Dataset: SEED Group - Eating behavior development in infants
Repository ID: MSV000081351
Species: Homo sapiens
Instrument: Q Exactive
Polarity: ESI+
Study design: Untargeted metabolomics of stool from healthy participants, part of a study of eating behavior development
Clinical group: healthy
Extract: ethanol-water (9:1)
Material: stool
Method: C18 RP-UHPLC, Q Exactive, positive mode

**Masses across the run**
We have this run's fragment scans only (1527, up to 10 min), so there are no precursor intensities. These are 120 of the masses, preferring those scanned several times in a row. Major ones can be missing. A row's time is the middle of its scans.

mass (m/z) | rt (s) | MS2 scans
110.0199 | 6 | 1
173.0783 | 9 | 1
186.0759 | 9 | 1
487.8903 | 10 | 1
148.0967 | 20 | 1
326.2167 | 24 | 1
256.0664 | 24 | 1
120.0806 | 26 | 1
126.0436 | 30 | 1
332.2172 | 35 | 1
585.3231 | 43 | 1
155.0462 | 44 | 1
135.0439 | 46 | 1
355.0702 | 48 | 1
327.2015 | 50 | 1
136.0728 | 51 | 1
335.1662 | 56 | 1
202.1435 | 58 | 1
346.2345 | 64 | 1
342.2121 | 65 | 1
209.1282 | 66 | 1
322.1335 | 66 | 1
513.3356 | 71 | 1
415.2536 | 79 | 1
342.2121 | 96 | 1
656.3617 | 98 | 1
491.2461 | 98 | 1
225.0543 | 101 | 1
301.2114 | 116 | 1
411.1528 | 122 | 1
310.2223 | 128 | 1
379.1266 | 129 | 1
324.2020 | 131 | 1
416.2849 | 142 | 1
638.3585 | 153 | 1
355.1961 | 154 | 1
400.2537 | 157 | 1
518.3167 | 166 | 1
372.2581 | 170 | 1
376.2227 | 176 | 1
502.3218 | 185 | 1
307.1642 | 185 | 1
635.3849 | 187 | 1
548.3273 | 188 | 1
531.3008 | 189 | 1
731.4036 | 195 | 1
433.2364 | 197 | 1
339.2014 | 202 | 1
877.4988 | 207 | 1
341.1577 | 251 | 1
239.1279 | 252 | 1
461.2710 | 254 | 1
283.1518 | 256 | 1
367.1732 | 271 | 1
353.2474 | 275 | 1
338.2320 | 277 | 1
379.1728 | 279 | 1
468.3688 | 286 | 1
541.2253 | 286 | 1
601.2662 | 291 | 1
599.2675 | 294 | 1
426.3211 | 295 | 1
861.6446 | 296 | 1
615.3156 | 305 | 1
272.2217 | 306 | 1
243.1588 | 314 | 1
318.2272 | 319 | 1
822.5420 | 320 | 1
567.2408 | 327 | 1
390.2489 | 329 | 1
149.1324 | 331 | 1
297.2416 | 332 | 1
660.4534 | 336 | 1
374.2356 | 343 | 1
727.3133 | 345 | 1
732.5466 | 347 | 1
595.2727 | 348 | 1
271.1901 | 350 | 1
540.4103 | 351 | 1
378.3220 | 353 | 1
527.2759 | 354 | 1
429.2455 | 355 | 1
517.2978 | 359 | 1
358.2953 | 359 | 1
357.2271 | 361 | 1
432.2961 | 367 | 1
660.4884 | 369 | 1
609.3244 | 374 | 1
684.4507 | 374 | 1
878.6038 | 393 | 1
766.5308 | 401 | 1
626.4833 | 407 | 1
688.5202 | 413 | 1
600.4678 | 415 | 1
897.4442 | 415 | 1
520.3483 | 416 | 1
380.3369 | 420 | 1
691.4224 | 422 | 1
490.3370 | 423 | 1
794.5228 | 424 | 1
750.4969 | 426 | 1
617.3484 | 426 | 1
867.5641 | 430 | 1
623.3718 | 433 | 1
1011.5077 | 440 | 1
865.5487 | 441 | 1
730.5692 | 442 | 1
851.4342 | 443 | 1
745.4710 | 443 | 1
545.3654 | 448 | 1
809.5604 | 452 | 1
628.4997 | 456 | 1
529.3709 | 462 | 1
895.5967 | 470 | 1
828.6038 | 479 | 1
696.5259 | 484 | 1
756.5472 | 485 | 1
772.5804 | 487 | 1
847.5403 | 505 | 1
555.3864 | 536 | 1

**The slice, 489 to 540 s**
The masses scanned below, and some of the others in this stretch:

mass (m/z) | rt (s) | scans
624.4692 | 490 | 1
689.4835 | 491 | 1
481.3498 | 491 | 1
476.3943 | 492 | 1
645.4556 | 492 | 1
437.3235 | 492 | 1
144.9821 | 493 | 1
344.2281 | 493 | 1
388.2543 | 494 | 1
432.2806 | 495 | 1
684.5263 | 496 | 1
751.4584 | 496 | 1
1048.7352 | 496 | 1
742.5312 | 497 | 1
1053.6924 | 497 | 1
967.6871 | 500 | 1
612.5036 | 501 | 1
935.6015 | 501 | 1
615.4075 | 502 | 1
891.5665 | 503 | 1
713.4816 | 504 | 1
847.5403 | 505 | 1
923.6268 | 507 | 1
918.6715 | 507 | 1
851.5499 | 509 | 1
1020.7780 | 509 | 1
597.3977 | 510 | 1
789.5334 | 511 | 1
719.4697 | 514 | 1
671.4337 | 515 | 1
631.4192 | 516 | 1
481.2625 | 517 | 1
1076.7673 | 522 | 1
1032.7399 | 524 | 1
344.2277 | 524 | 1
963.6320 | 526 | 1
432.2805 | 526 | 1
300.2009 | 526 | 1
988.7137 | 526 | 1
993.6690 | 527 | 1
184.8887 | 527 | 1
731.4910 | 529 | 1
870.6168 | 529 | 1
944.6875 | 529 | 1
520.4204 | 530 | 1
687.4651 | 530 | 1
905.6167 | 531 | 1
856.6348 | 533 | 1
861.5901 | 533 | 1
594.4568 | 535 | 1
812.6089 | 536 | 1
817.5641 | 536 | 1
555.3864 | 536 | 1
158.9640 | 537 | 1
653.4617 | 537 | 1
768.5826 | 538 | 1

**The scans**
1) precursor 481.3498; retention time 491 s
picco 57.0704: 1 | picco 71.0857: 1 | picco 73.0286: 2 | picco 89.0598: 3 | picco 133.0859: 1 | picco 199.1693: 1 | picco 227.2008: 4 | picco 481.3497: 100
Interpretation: C26H50NaO6+; most likely C26H50O6 as [M+Na]+. No structure assigned. (p = 0.91). Class: Fatty Acyls. Another ion of the same compound would help confirm this.
Peak formulas, by exact mass:
57.0704 C4H9+
71.0857 C5H11+
73.0286 C3H5O2+
199.1693 C12H23O2+
227.2008 C14H27O2+
481.3497 precursor

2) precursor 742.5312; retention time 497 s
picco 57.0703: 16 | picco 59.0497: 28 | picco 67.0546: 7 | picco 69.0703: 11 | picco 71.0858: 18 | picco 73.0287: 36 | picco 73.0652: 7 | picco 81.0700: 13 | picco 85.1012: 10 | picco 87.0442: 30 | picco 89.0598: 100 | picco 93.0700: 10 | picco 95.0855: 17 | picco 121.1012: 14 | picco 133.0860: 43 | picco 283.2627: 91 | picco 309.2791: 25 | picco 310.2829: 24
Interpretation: Ion formula probably C37H76NO13+. (p = 0.51).
Peak formulas, by exact mass:
57.0703 C4H9+
59.0497 C3H7O+
67.0546 C5H7+
69.0703 C5H9+
71.0858 C5H11+
73.0287 C3H5O2+
73.0652 C4H9O+
81.0700 C6H9+
85.1012 C6H13+
87.0442 C4H7O2+
89.0598 C4H9O2+
93.0700 C7H9+
95.0855 C7H11+
121.1012 C9H13+
283.2627 C18H35O2+
309.2791 C20H37O2+

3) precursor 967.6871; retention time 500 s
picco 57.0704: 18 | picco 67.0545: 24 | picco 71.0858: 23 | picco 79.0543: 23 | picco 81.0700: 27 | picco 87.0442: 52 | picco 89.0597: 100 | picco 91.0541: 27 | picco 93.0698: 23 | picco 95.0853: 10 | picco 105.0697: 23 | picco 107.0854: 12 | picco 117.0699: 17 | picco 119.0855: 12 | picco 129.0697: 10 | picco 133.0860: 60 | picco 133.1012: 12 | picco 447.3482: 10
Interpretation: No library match. No formula scored well. By mass alone: 129.0697 C10H9+, 119.0855 C9H11+, 117.0699 C9H9+, 107.0854 C8H11+, 105.0697 C8H9+, 95.0853 C7H11+, 93.0698 C7H9+, 91.0541 C7H7+, 89.0597 C4H9O2+, 87.0442 C4H7O2+, 81.0700 C6H9+, 79.0543 C6H7+, 71.0858 C5H11+, 67.0545 C5H7+, 57.0704 C4H9+.

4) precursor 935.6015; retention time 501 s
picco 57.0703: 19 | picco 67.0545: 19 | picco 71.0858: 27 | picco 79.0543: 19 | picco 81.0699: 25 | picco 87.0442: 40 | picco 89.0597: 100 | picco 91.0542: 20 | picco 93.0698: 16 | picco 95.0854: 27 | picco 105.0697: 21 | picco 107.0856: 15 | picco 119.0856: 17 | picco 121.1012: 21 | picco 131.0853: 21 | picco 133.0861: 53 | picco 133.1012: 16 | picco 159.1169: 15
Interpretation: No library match. No formula scored well. By mass alone: 159.1169 C12H15+, 131.0853 C10H11+, 121.1012 C9H13+, 119.0856 C9H11+, 107.0856 C8H11+, 105.0697 C8H9+, 95.0854 C7H11+, 93.0698 C7H9+, 91.0542 C7H7+, 89.0597 C4H9O2+, 87.0442 C4H7O2+, 81.0699 C6H9+, 79.0543 C6H7+, 71.0858 C5H11+, 67.0545 C5H7+, 57.0703 C4H9+.

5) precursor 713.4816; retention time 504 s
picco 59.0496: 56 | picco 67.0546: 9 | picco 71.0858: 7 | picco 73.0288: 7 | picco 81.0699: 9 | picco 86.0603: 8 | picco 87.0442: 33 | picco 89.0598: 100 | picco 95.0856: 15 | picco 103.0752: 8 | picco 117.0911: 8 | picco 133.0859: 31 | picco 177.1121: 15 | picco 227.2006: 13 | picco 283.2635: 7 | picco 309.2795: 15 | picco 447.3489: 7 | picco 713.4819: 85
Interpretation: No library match. Ranked ion formulas (unconfirmed): C39H69O11+, score 0.55. The first would be C39H68O11 as [M+H]+. Assuming C39H69O11+: peaks explained: 447.3489 C28H47O4+, 309.2795 C20H37O2+, 283.2635 C18H35O2+, 227.2006 C14H27O2+, 117.0911 C6H13O2+, 103.0752 C5H11O2+, 95.0856 C7H11+, 87.0442 C4H7O2+, 81.0699 C6H9+, 73.0288 C3H5O2+, 71.0858 C5H11+, 67.0546 C5H7+, 59.0496 C3H7O+.

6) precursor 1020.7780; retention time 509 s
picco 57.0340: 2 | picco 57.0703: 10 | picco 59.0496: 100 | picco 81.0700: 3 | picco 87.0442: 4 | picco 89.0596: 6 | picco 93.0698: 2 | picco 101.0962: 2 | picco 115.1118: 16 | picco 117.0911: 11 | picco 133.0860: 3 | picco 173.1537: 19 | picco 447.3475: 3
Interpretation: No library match. No formula scored well. By mass alone: 173.1537 C10H21O2+, 117.0911 C6H13O2+, 115.1118 C7H15O+, 89.0596 C4H9O2+, 59.0496 C3H7O+, 57.0703 C4H9+.

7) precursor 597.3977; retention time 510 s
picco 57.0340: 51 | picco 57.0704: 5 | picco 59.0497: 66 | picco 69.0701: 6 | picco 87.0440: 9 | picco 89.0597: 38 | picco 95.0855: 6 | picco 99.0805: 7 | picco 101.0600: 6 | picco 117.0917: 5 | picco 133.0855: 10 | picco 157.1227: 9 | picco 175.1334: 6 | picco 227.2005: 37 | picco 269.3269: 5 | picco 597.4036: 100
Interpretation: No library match. Ranked ion formulas (unconfirmed): C33H57O9+, score 0.38. By mass alone: 157.1227 C9H17O2+, 117.0917 C6H13O2+, 101.0600 C5H9O2+, 99.0805 C6H11O+, 95.0855 C7H11+, 89.0597 C4H9O2+, 87.0440 C4H7O2+, 69.0701 C5H9+, 59.0497 C3H7O+, 57.0704 C4H9+, 57.0340 C3H5O+.

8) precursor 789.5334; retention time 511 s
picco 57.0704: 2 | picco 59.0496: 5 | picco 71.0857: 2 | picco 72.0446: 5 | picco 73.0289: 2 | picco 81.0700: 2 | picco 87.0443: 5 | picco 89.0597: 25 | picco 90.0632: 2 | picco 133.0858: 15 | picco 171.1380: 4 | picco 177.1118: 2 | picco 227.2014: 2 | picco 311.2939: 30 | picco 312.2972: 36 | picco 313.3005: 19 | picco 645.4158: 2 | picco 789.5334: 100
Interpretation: C40H78NaO13+; most likely C40H78O13 as [M+Na]+. No structure assigned. (p = 0.90). Class: Glycerolipids. Another ion of the same compound would help confirm this.
Peak formulas, by exact mass:
57.0704 C4H9+
59.0496 C3H7O+
71.0857 C5H11+
73.0289 C3H5O2+
81.0700 C6H9+
87.0443 C4H7O2+
89.0597 C4H9O2+
171.1380 C10H19O2+
177.1118 C8H17O4+
227.2014 C14H27O2+
311.2939 C20H39O2+
645.4158 C32H62NaO11+
789.5334 precursor

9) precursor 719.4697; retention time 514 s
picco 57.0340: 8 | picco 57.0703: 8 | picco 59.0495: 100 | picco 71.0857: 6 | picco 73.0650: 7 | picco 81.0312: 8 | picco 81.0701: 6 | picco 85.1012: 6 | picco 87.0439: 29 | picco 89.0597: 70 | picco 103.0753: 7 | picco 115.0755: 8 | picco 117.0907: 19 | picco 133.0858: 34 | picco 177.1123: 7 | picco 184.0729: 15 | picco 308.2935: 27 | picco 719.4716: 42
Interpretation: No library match. Ranked ion formulas (unconfirmed): C36H67N2O12+, score 0.12. By mass alone: 115.0755 C6H11O2+, 103.0753 C5H11O2+, 89.0597 C4H9O2+, 87.0439 C4H7O2+, 85.1012 C6H13+, 81.0701 C6H9+, 73.0650 C4H9O+, 71.0857 C5H11+, 59.0495 C3H7O+, 57.0703 C4H9+, 57.0340 C3H5O+.

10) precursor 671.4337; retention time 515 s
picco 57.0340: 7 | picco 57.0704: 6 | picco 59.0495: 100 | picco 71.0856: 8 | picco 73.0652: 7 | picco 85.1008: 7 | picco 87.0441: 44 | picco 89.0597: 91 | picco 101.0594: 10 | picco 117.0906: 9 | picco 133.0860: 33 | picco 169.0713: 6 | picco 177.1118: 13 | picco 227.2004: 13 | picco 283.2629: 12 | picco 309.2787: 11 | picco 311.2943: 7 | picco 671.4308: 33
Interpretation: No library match. Ranked ion formulas (unconfirmed): C36H63O11+, score 0.26. By mass alone: 89.0597 C4H9O2+, 87.0441 C4H7O2+, 85.1008 C6H13+, 73.0652 C4H9O+, 71.0856 C5H11+, 59.0495 C3H7O+, 57.0704 C4H9+, 57.0340 C3H5O+.

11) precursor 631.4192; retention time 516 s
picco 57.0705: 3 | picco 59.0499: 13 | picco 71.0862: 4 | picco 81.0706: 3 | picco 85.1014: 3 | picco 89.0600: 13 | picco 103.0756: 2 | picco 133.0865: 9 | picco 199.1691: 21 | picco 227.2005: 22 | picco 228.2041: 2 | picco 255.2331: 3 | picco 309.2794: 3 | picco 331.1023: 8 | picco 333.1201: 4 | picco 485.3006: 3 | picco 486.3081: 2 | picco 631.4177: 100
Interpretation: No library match. No formula scored well. By mass alone: 103.0756 C5H11O2+, 89.0600 C4H9O2+, 85.1014 C6H13+, 81.0706 C6H9+, 71.0862 C5H11+, 59.0499 C3H7O+, 57.0705 C4H9+.

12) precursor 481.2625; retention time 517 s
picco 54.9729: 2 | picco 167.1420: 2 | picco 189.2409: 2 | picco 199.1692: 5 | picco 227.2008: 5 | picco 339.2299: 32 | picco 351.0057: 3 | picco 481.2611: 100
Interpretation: Ion formula C20H42NaO11+; adduct and structure open. Another ion of the same compound would help confirm this.

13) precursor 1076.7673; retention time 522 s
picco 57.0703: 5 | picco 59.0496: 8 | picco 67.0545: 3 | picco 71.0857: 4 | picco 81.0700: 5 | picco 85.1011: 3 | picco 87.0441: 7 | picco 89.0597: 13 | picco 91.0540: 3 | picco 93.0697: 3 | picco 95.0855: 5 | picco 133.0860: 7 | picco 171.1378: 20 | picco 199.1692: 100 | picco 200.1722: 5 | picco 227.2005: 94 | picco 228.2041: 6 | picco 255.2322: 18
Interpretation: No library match. No formula scored well. By mass alone: 89.0597 C4H9O2+, 87.0441 C4H7O2+, 59.0496 C3H7O+, 57.0703 C4H9+.

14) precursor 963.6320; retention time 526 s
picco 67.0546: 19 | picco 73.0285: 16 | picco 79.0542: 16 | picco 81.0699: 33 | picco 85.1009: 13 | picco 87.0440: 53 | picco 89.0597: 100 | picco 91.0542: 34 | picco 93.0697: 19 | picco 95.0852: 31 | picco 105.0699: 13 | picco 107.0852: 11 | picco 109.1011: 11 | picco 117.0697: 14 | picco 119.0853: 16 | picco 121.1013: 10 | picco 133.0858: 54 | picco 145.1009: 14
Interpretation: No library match. No formula scored well. By mass alone: 145.1009 C11H13+, 121.1013 C9H13+, 119.0853 C9H11+, 117.0697 C9H9+, 109.1011 C8H13+, 107.0852 C8H11+, 105.0699 C8H9+, 95.0852 C7H11+, 93.0697 C7H9+, 91.0542 C7H7+, 89.0597 C4H9O2+, 87.0440 C4H7O2+, 85.1009 C6H13+, 81.0699 C6H9+, 79.0542 C6H7+, 73.0285 C3H5O2+, 67.0546 C5H7+.

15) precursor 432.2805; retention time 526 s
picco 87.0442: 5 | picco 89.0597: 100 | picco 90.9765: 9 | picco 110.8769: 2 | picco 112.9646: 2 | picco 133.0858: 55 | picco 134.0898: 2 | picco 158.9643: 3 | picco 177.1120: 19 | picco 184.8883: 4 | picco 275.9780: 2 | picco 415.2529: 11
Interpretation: Likely Nonaethylene glycol, OCCOCCOCCOCCOCCOCCOCCOCCOCCO (C18H38O10, [M+NH4]+). (p = 0.87). Class: Organooxygen compounds.
Peak formulas, by exact mass:
87.0442 C4H7O2+
89.0597 C4H9O2+ (piece *CCOCCO)
177.1120 C8H17O4+ (piece *CCOCCOCCOCCO)
415.2529 C18H39O10+ (loss of NH3)
Possible structures for C18H38O10 [M+NH4]+ (probability):
Nonaethylene glycol, OCCOCCOCCOCCOCCOCCOCCOCCOCCO 0.87
none of these 0.13

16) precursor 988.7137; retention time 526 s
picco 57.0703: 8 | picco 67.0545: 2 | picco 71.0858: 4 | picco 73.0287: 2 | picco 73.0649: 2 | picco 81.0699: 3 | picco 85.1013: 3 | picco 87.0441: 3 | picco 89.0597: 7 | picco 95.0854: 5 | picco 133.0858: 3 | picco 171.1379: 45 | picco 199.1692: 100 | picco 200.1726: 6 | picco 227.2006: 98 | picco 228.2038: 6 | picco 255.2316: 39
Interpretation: C50H102NO17+; most likely C50H98O17 as [M+NH4]+. No structure assigned. (p = 0.75).
Peak formulas, by exact mass:
57.0703 C4H9+
89.0597 C4H9O2+
95.0854 C7H11+
171.1379 C10H19O2+
199.1692 C12H23O2+
227.2006 C14H27O2+
255.2316 C16H31O2+
Possible structures for C50H98O17 [M+NH4]+ (probability):
CCCCCCCCCCCC(=O)OCCOCCOCCOCCOCCOCCOCCOCCOCCOCCOCCOCCOCCOCCOC(=O)CCCCCCCCC (in silico) 0.16
none of these 0.84

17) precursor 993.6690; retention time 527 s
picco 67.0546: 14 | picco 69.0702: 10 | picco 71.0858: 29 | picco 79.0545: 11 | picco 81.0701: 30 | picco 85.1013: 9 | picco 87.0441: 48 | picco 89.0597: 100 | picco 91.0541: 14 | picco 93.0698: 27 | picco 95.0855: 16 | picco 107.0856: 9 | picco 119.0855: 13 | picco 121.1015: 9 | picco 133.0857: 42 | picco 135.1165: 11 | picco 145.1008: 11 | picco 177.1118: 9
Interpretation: Appears at about the same time as scan 16, and together they fit one molecule, C50H98O17, as [M+NH4]+ there and [M+Na]+ here. That would make the ion C50H98NaO17+.
Peak formulas, by exact mass:
67.0546 C5H7+
69.0702 C5H9+
71.0858 C5H11+
79.0545 C6H7+
81.0701 C6H9+
85.1013 C6H13+
87.0441 C4H7O2+
89.0597 C4H9O2+
91.0541 C7H7+
93.0698 C7H9+
95.0855 C7H11+
107.0856 C8H11+
119.0855 C9H11+
121.1015 C9H13+
135.1165 C10H15+
145.1008 C11H13+
177.1118 C8H17O4+

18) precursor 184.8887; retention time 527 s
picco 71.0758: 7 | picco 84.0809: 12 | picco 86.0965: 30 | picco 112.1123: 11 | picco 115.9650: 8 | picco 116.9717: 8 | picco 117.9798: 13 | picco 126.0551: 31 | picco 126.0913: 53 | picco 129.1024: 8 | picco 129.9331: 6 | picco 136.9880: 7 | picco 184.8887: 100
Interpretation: Reads as inorganic or metal-containing ion. This scan alone may not settle the call. (p = 0.78)

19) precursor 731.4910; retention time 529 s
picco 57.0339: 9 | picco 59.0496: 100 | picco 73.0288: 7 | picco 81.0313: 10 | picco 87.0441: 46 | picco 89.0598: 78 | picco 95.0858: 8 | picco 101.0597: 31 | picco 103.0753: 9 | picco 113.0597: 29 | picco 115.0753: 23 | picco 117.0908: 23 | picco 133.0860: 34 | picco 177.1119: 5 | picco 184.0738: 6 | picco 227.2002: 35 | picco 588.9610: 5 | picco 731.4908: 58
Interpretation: C37H72NaO12+; most likely C37H72O12 as [M+Na]+. No structure assigned. Another ion of the same compound would help confirm this. (p = 0.86).
Peak formulas, by exact mass:
57.0339 C3H5O+
59.0496 C3H7O+
73.0288 C3H5O2+
81.0313 C3H6NaO+
87.0441 C4H7O2+
89.0598 C4H9O2+
95.0858 C7H11+
101.0597 C5H9O2+
103.0753 C5H11O2+
113.0597 C6H9O2+
115.0753 C6H11O2+
117.0908 C6H13O2+
177.1119 C8H17O4+
227.2002 C14H27O2+
731.4908 precursor

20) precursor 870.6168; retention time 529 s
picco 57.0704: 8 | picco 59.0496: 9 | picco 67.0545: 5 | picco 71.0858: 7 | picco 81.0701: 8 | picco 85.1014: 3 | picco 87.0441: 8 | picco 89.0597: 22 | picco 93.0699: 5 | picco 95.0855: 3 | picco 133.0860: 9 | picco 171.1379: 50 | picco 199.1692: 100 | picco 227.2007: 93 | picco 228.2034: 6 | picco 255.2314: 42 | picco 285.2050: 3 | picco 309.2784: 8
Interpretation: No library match. No formula scored well. By mass alone: 93.0699 C7H9+, 89.0597 C4H9O2+, 87.0441 C4H7O2+, 81.0701 C6H9+, 71.0858 C5H11+, 67.0545 C5H7+, 59.0496 C3H7O+, 57.0704 C4H9+.

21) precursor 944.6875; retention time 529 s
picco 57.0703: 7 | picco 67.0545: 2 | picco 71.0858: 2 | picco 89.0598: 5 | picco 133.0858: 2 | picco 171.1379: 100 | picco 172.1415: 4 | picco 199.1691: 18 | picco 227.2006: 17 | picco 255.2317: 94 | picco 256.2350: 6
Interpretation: C48H98NO16+; most likely C48H94O16 as [M+NH4]+. No structure assigned. (p = 0.87).
Peak formulas, by exact mass:
57.0703 C4H9+
89.0598 C4H9O2+
171.1379 C10H19O2+
199.1691 C12H23O2+
227.2006 C14H27O2+
255.2317 C16H31O2+
Possible structures for C48H94O16 [M+NH4]+ (probability):
CCCCCCCCCCCCCC(=O)OCCOCCOCCOCCOCCOCCOCCOCCOCCOCCOCCOCCOCCOC(=O)CCCCCCC (in silico) 0.11
CCCCCCCCCCCC(=O)OCCOCCOCCOCCOCCOCCOCCOCCOCCOCCOCCOCCOCCOC(=O)CCCCCCCCC (in silico) 0.10
none of these 0.79

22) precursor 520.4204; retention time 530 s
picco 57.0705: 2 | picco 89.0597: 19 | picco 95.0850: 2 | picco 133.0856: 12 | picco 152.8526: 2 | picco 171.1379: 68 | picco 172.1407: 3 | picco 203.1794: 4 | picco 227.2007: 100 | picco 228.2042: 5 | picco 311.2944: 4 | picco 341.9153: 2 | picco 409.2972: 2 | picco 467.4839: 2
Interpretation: Tentatively CCCCCCCCCCCC(=O)OCCOCCOCCOCCOC(=O)CCCCCCC or a related isomer (C28H54O7, [M+NH4]+). (p = 0.52).
Peak formulas, by exact mass:
171.1379 C10H19O2+
227.2007 C14H27O2+
311.2944 C20H39O2+
Possible structures for C28H54O7 [M+NH4]+ (probability):
CCCCCCCCCCCC(=O)OCCOCCOCCOCCOC(=O)CCCCCCC 0.35
CCCCCCCCCCCC(=O)OCCOCCOCCOCCOC(=O)C(CC)CCCC 0.24
none of these 0.41

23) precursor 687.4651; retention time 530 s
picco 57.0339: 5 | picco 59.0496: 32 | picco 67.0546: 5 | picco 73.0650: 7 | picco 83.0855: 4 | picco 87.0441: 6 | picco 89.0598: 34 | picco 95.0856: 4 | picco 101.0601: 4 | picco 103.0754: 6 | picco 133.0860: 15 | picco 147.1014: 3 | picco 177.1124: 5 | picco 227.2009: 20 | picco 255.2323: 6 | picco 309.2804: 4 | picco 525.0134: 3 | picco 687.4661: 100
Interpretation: C35H68NaO11+; most likely C35H68O11 as [M+Na]+. No structure assigned. Another ion of the same compound would help confirm this. (p = 0.86).
Peak formulas, by exact mass:
57.0339 C3H5O+
59.0496 C3H7O+
67.0546 C5H7+
73.0650 C4H9O+
83.0855 C6H11+
87.0441 C4H7O2+
89.0598 C4H9O2+
95.0856 C7H11+
101.0601 C5H9O2+
103.0754 C5H11O2+
147.1014 C7H15O3+
177.1124 C8H17O4+
227.2009 C14H27O2+
255.2323 C16H31O2+
687.4661 precursor

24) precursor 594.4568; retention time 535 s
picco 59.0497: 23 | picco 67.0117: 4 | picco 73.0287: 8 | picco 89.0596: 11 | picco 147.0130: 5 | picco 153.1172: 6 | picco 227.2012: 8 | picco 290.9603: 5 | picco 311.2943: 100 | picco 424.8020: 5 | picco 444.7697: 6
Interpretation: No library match. Ranked ion formulas (unconfirmed): C31H64NO9+, score 0.60. Assuming C31H64NO9+: fragments: 311.2943 C20H39O2+, 227.2012 C14H27O2+, 73.0287 C3H5O2+, 59.0497 C3H7O+.

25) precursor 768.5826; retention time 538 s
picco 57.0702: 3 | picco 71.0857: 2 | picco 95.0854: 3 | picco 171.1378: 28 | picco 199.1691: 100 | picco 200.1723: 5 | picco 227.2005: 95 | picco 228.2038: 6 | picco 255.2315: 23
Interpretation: C40H82NO12+; most likely C40H78O12 as [M+NH4]+. No structure assigned. (p = 0.99). Class: Glycerolipids.
Peak formulas, by exact mass:
171.1378 C10H19O2+
199.1691 C12H23O2+
227.2005 C14H27O2+
255.2315 C16H31O2+
Possible structures for C40H78O12 [M+NH4]+ (probability):
CCCCCCCCCCCC(=O)OCCOCCOCCOCCOCCOCCOCCOCCOCCOC(=O)CCCCCCCCC 0.44
CCCCCCCCCCCCCC(=O)OCCOCCOCCOCCOCCOCCOCCOCCOCCOC(=O)CCCCCCC (in silico) 0.08
none of these 0.48

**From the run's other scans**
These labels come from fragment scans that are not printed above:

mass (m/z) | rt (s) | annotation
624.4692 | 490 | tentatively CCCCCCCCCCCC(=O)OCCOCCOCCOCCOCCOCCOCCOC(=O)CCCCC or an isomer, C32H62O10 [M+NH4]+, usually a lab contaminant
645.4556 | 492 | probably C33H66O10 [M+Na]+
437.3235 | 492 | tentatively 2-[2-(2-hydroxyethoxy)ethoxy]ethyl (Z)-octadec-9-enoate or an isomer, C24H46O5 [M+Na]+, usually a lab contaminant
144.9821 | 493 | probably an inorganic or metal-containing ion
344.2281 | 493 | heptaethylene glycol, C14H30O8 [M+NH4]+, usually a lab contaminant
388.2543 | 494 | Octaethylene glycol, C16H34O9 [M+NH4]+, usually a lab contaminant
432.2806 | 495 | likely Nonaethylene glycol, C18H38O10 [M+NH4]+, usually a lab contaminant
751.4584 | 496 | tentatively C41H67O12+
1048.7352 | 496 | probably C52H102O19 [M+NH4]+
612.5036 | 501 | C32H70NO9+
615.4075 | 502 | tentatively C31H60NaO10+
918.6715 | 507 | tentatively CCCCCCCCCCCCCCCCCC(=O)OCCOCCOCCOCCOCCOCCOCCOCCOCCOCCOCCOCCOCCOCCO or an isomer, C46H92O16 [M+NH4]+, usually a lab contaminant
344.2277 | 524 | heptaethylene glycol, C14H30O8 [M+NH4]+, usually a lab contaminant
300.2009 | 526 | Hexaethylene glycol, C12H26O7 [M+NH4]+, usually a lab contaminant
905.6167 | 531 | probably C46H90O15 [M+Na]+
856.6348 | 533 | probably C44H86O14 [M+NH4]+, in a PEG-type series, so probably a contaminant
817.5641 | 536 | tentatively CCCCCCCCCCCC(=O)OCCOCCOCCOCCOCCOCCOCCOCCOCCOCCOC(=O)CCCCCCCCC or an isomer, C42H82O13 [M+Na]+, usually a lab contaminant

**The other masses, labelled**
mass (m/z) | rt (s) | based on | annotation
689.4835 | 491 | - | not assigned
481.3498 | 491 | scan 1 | probably C26H50O6 [M+Na]+
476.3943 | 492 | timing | probably [M+NH4]+ of the molecule that gives 481.3498 (C26H50O6)
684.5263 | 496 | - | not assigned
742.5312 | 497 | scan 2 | tentatively C37H76NO13+
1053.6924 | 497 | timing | probably [M+Na]+ of the molecule that gives 1048.7352 (C52H102O19)
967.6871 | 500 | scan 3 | not assigned
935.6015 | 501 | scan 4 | not assigned
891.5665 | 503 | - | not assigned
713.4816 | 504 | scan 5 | not assigned
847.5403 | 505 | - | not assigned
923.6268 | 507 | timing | probably [M+Na]+ of the molecule that gives 918.6715 (C46H92O16), usually a lab contaminant
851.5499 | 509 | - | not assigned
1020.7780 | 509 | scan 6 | not assigned
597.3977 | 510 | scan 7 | not assigned
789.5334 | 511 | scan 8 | probably C40H78O13 [M+Na]+
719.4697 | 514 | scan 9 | not assigned
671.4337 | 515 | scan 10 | not assigned
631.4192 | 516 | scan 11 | not assigned
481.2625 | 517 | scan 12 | probably C20H42NaO11+
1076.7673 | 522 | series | probably a PEG-type polymer or detergent, in a series 44.026 Da apart in neutral mass
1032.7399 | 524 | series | probably a PEG-type polymer or detergent, in a series 44.026 Da apart in neutral mass
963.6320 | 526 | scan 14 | not assigned
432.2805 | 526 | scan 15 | likely Nonaethylene glycol, C18H38O10 [M+NH4]+, usually a lab contaminant
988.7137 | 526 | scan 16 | probably C50H98O17 [M+NH4]+, in a PEG-type series, so probably a contaminant
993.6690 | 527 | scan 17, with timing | probably [M+Na]+ of the molecule that gives 988.7137 (C50H98O17), in a PEG-type series, so probably a contaminant
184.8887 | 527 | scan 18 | probably an inorganic or metal-containing ion
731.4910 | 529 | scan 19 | probably C37H72O12 [M+Na]+
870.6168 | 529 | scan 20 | not assigned
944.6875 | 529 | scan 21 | probably C48H94O16 [M+NH4]+, in a PEG-type series, so probably a contaminant
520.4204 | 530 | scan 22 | tentatively CCCCCCCCCCCC(=O)OCCOCCOCCOCCOC(=O)CCCCCCC or an isomer, C28H54O7 [M+NH4]+, usually a lab contaminant
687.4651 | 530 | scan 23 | probably C35H68O11 [M+Na]+
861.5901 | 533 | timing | probably [M+Na]+ of the molecule that gives 856.6348 (C44H86O14), in a PEG-type series, so probably a contaminant
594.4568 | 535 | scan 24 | not assigned
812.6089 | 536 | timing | probably [M+NH4]+ of the molecule that gives 817.5641 (C42H82O13), usually a lab contaminant
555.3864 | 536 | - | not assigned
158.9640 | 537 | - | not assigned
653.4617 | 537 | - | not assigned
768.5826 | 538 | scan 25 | probably C40H78O12 [M+NH4]+, in a PEG-type series, so probably a contaminant

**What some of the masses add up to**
- At 491 s, 2 masses probably come from one molecule, C26H50O6: 481.3498 [M+Na]+ and 476.3943 [M+NH4]+.
- At 496 s, 2 masses probably come from one molecule, C52H102O19: 1048.7352 [M+NH4]+ and 1053.6924 [M+Na]+.
- At 507 s, 2 masses probably come from one molecule, tentatively CCCCCCCCCCCCCCCCCC(=O)OCCOCCOCCOCCOCCOCCOCCOCCOCCOCCOCCOCCOCCOCCO or an isomer (C46H92O16), usually a lab contaminant: 918.6715 [M+NH4]+ and 923.6268 [M+Na]+.
- At 526 s, 2 masses probably come from one molecule, C50H98O17, in a PEG-type series, so probably a contaminant: 988.7137 [M+NH4]+ and 993.6690 [M+Na]+.
- At 533 s, 2 masses probably come from one molecule, C44H86O14, in a PEG-type series, so probably a contaminant: 856.6348 [M+NH4]+ and 861.5901 [M+Na]+.
- At 536 s, 2 masses probably come from one molecule, tentatively CCCCCCCCCCCC(=O)OCCOCCOCCOCCOCCOCCOCCOCCOCCOCCOC(=O)CCCCCCCCC or an isomer (C42H82O13), usually a lab contaminant: 817.5641 [M+Na]+ and 812.6089 [M+NH4]+.